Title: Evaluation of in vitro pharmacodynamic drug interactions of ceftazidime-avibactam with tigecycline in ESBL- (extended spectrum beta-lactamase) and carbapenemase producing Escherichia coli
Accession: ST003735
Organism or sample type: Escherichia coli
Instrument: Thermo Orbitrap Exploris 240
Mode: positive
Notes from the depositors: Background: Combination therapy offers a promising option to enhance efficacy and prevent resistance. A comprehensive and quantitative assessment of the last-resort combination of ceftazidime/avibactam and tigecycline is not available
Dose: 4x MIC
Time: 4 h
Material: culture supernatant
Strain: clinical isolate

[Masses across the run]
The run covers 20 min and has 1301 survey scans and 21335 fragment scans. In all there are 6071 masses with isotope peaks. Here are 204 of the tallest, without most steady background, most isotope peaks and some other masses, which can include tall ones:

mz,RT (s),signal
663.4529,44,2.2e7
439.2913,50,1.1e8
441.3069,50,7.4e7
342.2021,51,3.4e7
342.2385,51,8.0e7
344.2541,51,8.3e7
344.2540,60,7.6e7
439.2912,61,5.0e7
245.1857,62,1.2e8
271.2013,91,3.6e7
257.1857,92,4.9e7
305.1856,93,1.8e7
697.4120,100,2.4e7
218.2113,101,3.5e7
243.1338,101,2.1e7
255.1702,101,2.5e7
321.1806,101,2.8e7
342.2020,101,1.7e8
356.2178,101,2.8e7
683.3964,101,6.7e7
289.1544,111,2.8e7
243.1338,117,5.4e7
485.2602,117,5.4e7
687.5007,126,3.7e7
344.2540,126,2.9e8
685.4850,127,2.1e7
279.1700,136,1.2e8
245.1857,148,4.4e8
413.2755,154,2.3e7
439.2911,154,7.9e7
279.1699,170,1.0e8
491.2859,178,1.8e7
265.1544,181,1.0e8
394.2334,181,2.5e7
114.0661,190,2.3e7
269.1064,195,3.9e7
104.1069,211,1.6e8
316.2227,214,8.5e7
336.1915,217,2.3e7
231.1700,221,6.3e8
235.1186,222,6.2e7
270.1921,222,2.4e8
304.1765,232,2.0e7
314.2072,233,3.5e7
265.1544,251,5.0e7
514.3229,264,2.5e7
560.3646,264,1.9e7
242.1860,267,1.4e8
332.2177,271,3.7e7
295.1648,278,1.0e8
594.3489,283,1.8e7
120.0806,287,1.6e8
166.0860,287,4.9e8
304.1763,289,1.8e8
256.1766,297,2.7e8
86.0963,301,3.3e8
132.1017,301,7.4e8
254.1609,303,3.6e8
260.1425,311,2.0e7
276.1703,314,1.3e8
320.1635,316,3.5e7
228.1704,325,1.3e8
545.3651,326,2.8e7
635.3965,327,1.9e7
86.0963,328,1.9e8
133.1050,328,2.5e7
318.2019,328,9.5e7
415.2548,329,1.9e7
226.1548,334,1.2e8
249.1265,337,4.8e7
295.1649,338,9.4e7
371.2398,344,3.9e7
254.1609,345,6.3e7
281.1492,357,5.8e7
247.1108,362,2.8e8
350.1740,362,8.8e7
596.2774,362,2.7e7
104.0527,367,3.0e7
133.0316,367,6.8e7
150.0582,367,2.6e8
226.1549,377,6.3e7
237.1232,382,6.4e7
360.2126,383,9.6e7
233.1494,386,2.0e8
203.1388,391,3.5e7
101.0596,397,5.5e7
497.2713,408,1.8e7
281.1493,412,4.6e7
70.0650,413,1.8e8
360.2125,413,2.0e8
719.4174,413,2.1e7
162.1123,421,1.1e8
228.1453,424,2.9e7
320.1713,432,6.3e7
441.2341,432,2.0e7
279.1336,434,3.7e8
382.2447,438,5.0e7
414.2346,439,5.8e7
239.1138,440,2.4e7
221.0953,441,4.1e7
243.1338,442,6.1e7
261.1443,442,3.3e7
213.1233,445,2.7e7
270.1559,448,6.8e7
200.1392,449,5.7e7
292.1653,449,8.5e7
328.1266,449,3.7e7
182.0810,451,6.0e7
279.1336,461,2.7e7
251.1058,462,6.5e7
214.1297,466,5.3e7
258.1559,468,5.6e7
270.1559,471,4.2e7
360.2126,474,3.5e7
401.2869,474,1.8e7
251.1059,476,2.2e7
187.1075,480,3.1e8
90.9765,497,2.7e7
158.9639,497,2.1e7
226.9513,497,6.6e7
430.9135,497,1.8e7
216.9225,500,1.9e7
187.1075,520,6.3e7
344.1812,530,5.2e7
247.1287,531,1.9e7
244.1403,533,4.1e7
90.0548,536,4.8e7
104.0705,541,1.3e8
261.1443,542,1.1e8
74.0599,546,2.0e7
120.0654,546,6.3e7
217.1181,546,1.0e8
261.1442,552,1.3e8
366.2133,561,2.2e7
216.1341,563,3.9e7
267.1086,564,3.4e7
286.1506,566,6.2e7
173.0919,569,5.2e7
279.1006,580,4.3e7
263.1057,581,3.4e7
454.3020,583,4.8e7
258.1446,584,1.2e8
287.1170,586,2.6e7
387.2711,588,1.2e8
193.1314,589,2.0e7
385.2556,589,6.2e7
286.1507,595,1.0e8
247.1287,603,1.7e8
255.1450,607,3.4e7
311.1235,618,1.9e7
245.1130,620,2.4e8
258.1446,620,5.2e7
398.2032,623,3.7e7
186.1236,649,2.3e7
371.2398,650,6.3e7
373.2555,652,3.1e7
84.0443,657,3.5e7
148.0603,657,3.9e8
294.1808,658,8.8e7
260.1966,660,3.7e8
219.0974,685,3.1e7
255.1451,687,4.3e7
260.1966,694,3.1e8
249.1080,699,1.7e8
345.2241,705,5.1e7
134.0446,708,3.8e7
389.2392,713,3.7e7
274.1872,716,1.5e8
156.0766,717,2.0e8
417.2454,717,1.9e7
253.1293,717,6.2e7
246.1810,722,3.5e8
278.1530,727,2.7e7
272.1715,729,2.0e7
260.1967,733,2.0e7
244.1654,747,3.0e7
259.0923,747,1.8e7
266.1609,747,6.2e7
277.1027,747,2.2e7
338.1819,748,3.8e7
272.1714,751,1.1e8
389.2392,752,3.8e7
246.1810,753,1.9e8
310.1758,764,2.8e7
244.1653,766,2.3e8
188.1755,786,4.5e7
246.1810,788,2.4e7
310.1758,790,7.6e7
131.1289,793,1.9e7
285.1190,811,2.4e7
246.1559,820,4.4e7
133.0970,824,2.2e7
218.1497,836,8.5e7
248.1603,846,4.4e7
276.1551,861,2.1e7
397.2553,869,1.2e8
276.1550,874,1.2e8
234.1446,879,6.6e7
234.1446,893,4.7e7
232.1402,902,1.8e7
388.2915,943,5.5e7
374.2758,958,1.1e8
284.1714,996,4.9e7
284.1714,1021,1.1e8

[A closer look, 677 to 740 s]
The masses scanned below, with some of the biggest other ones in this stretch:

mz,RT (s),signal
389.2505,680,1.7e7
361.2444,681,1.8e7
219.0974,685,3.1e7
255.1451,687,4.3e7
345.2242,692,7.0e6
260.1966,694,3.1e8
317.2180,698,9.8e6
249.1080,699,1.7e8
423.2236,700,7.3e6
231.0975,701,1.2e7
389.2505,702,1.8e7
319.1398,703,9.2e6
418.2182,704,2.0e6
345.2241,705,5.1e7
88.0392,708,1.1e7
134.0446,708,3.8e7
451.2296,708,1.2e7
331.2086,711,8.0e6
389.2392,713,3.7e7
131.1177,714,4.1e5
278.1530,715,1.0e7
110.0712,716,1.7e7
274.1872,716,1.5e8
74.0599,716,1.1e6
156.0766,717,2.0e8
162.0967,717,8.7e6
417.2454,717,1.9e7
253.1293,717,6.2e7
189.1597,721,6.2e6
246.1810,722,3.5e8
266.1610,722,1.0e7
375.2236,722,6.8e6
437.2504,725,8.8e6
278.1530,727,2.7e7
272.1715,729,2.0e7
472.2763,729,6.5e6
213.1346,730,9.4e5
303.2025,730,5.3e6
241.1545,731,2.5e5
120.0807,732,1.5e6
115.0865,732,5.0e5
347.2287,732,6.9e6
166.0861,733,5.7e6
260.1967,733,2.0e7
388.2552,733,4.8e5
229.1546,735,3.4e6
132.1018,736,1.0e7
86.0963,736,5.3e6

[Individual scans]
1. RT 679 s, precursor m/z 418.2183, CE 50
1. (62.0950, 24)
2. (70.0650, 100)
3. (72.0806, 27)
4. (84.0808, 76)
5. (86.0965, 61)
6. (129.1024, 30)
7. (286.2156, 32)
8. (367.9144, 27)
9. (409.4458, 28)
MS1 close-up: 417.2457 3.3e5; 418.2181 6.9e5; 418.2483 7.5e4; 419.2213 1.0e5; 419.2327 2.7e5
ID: Tentative formulas, best first: C18H32N3O8+, score 0.31. Fragments with one fitting formula: 129.1024 C6H13N2O+, 86.0965 C5H12N+, 84.0808 C5H10N+, 72.0806 C4H10N+, 70.0650 C4H8N+. Often a marker: 86.0965 (leucine or isoleucine immonium), 84.0808 (lysine or pipecolate immonium), 70.0650 (proline immonium); isomers are possible.

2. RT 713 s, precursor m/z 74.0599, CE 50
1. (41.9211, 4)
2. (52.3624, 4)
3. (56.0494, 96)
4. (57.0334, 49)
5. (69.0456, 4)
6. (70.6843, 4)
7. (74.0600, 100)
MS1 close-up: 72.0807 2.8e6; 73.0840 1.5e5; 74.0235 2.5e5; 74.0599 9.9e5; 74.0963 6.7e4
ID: Composition C3H8NO+; not identified further. Estimated probability 1.00.
Ranked candidates for C3H7NO [M+H]+:
8% Propanamide, CCC(N)=O
8% N-Methylacetamide, CNC(C)=O
8% 2-aminoprop-2-en-1-ol, C=C(N)CO
8% Aminoacetone, CC(=O)CN
7% 3-aminoprop-2-en-1-ol, NC=CCO
61% not listed
Fragment ions:
56.0494: C3H6N+ (loss of H2O)
57.0334: C3H5O+ (loss of NH3)
74.0600: precursor

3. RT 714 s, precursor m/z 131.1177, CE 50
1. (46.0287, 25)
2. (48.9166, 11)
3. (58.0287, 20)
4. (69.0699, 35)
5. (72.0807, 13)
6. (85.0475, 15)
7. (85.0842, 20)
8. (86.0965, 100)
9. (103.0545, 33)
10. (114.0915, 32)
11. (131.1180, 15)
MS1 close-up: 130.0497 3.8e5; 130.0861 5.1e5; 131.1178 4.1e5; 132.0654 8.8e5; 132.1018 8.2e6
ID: Neutral losses: NH3 to 114.0915, CH3NO to 86.0965. Fragments with one fitting formula: 114.0915 C6H12NO+, 86.0965 C5H12N+, 72.0807 C4H10N+, 69.0699 C5H9+, 58.0287 C2H4NO+. Often a marker: 86.0965 (leucine or isoleucine immonium); isomers are possible.

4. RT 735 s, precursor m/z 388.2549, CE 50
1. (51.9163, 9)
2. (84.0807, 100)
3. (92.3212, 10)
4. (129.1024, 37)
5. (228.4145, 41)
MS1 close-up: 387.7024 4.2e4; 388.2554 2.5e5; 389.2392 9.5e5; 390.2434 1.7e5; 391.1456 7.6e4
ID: Best ion formula, uncertain: C17H34N5O5+. Estimated probability 0.77.
Fragment ions:
84.0807: C5H10N+
129.1024: C6H13N2O+

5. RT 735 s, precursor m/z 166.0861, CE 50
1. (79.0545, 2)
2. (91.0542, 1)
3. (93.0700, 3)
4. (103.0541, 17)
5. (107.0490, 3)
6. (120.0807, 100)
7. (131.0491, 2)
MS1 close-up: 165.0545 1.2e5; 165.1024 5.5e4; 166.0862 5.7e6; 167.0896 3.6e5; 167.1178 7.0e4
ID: Level 2: Phenylalanine | C9H11NO2 | [M+H]+ | NC(Cc1ccccc1)C(=O)O.
Fragment ions:
79.0545: C6H7+ (loss of C3H5NO2)
91.0542: C7H7+ (loss of C2H5NO2)
93.0700: C7H9+ (loss of C2H3NO2)
103.0541: C8H7+ (loss of CH5NO2)
107.0490: C7H7O+ (loss of C2H5NO)
120.0807: C8H10N+ (loss of CH2O2)
131.0491: C9H7O+ (loss of H2O + NH3)

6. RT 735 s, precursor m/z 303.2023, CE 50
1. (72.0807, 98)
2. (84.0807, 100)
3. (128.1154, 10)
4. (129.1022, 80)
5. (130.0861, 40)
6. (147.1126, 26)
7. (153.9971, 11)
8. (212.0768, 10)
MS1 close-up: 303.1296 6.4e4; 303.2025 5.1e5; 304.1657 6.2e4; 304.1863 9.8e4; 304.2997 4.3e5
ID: Ion C13H27N4O4+, likely [M+H]+ of C13H26N4O4; structure open. Estimated probability 0.98.
Ranked candidates for C13H26N4O4 [M+H]+:
10% Lys-Val-Gly, CC(C)C(NC(=O)C(N)CCCCN)C(=O)NCC(=O)O
9% glycylvalyllysine, CC(C)C(NC(=O)CN)C(=O)NC(CCCCN)C(=O)O
81% not listed
Fragment ions:
72.0807: C4H10N+
84.0807: C5H10N+
129.1022: C6H13N2O+
130.0861: C6H12NO2+
147.1126: C6H15N2O2+

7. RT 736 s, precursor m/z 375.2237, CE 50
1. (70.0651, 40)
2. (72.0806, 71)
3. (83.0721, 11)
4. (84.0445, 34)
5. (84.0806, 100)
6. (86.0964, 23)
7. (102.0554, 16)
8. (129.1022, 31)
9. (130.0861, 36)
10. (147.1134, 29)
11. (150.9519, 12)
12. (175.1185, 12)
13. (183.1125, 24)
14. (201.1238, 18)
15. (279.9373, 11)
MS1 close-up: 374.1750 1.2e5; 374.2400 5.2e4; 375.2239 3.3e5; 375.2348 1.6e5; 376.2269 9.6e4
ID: Ion C16H31N4O6+, likely [M+H]+ of C16H30N4O6; structure open. Estimated probability 0.99.
Ranked candidates for C16H30N4O6 [M+H]+:
53% glutamylvalyllysine, CC(C)C(NC(=O)C(N)CCC(=O)O)C(=O)NC(CCCCN)C(=O)O
47% not listed
Fragment ions:
70.0651: C4H8N+
72.0806: C4H10N+
84.0445: C4H6NO+
84.0806: C5H10N+
86.0964: C5H12N+
102.0554: C4H8NO2+
129.1022: C6H13N2O+
130.0861: C6H12NO2+
147.1134: C6H15N2O2+
175.1185: C6H15N4O2+
183.1125: C9H15N2O2+
201.1238: C9H17N2O3+

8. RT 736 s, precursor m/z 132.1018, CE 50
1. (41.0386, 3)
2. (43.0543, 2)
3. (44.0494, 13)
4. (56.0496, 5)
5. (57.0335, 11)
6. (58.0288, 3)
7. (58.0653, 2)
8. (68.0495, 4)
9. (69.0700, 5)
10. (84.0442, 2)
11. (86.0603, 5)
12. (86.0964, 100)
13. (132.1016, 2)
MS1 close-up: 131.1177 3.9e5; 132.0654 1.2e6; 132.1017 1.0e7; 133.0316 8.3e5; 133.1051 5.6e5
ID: [M+H]+ of C6H13NO2. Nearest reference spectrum Leucine, CC(C)CC(N)C(=O)O; the fit is partial, so an isomer is as likely. Could also be Norleucine (CCCCC(N)C(=O)O).
Fragment ions:
41.0386: C3H5+ (loss of C3H9NO2)
43.0543: C3H7+ (loss of C3H7NO2)
44.0494: C2H6N+ (loss of C4H8O2)
69.0700: C5H9+ (loss of CH5NO2)
86.0964: C5H12N+ (loss of CH2O2)
132.1016: precursor

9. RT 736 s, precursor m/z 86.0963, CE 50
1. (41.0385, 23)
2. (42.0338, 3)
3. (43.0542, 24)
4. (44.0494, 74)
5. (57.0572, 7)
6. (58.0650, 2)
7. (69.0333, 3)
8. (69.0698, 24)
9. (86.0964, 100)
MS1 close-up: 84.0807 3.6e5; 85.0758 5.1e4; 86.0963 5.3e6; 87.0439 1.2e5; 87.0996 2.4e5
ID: Composition C5H12N+; not identified further. May be an in-source fragment. Estimated probability 1.00.
Fragment ions:
41.0385: C3H5+ (loss of C2H7N)
43.0542: C3H7+ (loss of C2H5N)
44.0494: C2H6N+ (loss of C3H6)
69.0698: C5H9+ (loss of NH3)
86.0964: precursor

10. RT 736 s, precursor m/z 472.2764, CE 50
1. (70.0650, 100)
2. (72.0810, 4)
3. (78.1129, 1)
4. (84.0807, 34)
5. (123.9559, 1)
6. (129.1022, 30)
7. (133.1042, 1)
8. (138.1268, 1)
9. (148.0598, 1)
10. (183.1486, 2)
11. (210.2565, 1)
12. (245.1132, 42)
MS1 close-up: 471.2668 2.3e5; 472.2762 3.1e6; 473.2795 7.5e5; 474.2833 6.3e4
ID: Composition C21H38N5O7+; not identified further. Estimated probability 1.00.
Fragment ions:
70.0650: C4H8N+
84.0807: C5H10N+
129.1022: C6H13N2O+
245.1132: C10H17N2O5+

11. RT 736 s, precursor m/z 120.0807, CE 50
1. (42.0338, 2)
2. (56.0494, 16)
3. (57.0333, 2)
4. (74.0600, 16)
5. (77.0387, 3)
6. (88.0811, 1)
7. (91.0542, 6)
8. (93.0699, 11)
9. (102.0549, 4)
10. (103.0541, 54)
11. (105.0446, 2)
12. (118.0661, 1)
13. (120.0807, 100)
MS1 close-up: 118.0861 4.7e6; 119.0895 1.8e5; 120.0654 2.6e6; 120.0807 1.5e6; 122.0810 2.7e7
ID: Composition C8H10N+; not identified further. May be an in-source fragment. Estimated probability 1.00.
Fragment ions:
56.0494: C3H6N+ (loss of C5H4)
77.0387: C6H5+ (loss of C2H5N)
91.0542: C7H7+ (loss of CH3N)
93.0699: C7H9+ (loss of HCN)
103.0541: C8H7+ (loss of NH3)
120.0807: precursor

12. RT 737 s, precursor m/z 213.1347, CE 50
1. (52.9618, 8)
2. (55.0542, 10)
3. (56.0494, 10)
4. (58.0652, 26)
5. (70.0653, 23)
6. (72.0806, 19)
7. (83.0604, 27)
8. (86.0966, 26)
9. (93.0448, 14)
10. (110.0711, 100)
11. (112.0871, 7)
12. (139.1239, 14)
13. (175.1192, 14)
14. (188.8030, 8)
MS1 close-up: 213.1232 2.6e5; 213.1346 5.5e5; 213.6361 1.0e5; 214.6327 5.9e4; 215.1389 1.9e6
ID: Ion C9H17N4O2+, likely [M+H]+ of C9H16N4O2; structure open. Estimated probability 0.92.
Ranked candidates for C9H16N4O2 [M+H]+:
13% 3-aminopropyl (2S)-2-amino-3-(1H-imidazol-5-yl)propanoate, NCCCOC(=O)C(N)Cc1cnc[nH]1
6% NC(Cc1cnc[nH]1)C(=O)NCCCO (in silico)
81% not listed
Fragment ions:
55.0542: C4H7+
56.0494: C3H6N+
58.0652: C3H8N+
70.0653: C4H8N+
72.0806: C4H10N+
83.0604: C4H7N2+
86.0966: C5H12N+
93.0448: C5H5N2+
110.0711: C5H8N3+
112.0871: C5H10N3+
139.1239: C8H15N2+ (loss of CH2N2O2)
175.1192: C6H15N4O2+ (loss of C3H2)

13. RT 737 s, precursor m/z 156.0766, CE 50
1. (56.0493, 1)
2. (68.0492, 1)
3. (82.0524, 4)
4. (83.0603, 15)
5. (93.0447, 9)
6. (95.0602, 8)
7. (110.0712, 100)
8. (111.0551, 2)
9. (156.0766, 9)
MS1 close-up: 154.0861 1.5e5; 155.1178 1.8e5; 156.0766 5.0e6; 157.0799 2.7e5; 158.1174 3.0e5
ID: Level 2: histidine | C6H9N3O2 | [M+H]+ | NC(Cc1cnc[nH]1)C(=O)O.
Fragment ions:
56.0493: C3H6N+
68.0492: C4H6N+ (loss of C2H4N2O2)
83.0603: C4H7N2+ (piece *Cc1cnc[nH]1)
93.0447: C5H5N2+ (loss of CH5NO2)
95.0602: C5H7N2+ (loss of CH3NO2)
110.0712: C5H8N3+ histidine immonium
111.0551: C5H7N2O+ (loss of CH3NO)
156.0766: precursor

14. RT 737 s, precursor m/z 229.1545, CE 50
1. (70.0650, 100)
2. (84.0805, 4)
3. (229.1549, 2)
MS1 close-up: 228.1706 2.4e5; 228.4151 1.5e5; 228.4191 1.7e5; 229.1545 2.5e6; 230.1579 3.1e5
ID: Composition C11H21N2O3+; not identified further. Estimated probability 0.96.
Ranked candidates for C11H20N2O3 [M+H]+:
10% Pro-ile, CCC(C)C(NC(=O)C1CCCN1)C(=O)O
90% not listed
Fragment ions:
70.0650: C4H8N+
84.0805: C5H10N+
229.1549: precursor

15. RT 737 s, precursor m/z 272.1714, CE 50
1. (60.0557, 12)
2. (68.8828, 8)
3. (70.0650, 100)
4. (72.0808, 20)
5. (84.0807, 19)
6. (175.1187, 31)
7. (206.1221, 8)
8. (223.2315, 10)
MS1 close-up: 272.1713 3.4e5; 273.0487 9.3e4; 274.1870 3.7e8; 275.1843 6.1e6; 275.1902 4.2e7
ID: Ion C11H22N5O3+, likely [M+H]+ of C11H21N5O3; structure open. Estimated probability 0.97.
Ranked candidates for C11H21N5O3 [M+H]+:
6% Prolylarginine, N=C(N)NCCCC(NC(=O)C1CCCN1)C(=O)O
4% NC(N)=NCCCC(N)C(=O)N1CCCC1C(=O)O
90% not listed
Fragment ions:
70.0650: C4H8N+
72.0808: C4H10N+
84.0807: C5H10N+
175.1187: C6H15N4O2+ (loss of C5H7NO)

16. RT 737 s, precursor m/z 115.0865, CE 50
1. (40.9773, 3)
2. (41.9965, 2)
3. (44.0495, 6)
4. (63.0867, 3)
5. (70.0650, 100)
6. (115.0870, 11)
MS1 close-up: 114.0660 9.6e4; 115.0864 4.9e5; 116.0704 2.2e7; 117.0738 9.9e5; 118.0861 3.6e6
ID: Composition C5H11N2O+; not identified further. Estimated probability 1.00. Likely class: Carboxylic acids and derivatives. May be an in-source fragment.
Fragment ions:
44.0495: C2H6N+ (loss of C3H5NO)
70.0650: C4H8N+ (loss of CH3NO)
115.0870: precursor

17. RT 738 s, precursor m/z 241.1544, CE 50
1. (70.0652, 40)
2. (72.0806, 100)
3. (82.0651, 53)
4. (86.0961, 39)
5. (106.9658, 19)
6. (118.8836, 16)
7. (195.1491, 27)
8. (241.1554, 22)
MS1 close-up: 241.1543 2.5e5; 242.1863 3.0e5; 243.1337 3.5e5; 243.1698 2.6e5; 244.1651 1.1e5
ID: Composition C12H21N2O3+; not identified further. Estimated probability 1.00.
Fragment ions:
70.0652: C4H8N+
72.0806: C4H10N+
82.0651: C5H8N+
86.0961: C5H12N+
195.1491: C11H19N2O+ (loss of CH2O2)
241.1554: precursor

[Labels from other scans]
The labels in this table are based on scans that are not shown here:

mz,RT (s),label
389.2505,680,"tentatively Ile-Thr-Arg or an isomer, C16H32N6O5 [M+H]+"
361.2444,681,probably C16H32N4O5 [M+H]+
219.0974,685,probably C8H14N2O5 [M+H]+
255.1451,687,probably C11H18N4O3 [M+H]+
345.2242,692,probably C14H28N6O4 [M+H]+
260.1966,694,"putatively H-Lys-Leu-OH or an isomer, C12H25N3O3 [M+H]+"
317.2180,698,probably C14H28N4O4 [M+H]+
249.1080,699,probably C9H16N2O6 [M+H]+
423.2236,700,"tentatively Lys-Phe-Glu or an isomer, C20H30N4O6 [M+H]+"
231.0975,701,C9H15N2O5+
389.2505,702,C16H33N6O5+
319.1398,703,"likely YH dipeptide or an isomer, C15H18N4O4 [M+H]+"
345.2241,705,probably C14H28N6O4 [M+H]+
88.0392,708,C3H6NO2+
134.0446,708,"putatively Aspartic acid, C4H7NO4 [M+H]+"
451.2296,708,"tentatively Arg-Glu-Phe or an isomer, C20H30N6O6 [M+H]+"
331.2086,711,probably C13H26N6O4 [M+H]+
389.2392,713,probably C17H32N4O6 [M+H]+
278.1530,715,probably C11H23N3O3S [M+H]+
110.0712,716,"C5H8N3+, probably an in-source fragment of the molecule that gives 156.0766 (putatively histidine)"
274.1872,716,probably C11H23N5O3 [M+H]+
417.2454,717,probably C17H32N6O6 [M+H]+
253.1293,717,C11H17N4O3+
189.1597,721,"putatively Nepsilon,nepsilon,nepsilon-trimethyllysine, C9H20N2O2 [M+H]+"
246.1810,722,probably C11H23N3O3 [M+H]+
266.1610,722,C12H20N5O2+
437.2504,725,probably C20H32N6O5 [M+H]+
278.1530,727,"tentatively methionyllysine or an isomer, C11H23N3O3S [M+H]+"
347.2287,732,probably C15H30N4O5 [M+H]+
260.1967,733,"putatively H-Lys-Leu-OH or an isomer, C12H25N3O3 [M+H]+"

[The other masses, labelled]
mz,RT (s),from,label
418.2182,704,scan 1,no label
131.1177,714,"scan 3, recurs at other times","no label (perhaps background, or a peak's tail)"
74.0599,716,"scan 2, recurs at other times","C3H8NO+ (perhaps background, or a peak's tail)"
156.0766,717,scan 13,"putatively histidine, C6H9N3O2 [M+H]+"
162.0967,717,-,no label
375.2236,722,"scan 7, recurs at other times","probably C16H30N4O6 [M+H]+ (perhaps background, or a peak's tail)"
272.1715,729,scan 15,probably C11H21N5O3 [M+H]+
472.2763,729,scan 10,C21H38N5O7+
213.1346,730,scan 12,probably C9H16N4O2 [M+H]+
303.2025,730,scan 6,probably C13H26N4O4 [M+H]+
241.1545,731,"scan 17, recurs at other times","C12H21N2O3+ (perhaps background, or a peak's tail)"
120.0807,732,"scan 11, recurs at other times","C8H10N+ (perhaps background, or a peak's tail)"
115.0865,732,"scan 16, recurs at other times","C5H11N2O+ (perhaps background, or a peak's tail)"
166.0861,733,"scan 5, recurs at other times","putatively Phenylalanine, C9H11NO2 [M+H]+ (perhaps background, or a peak's tail)"
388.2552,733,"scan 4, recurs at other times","tentatively C17H34N5O5+ (perhaps background, or a peak's tail)"
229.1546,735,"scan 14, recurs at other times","C11H21N2O3+ (perhaps background, or a peak's tail)"
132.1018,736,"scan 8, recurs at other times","tentatively Leucine or an isomer, C6H13NO2 [M+H]+ (perhaps background, or a peak's tail)"
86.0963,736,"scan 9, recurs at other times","C5H12N+ (perhaps background, or a peak's tail)"

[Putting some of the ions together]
- At 717 s, 2 masses probably come from one molecule, putatively histidine (C6H9N3O2): 156.0766 [M+H]+ and 110.0712 fragment.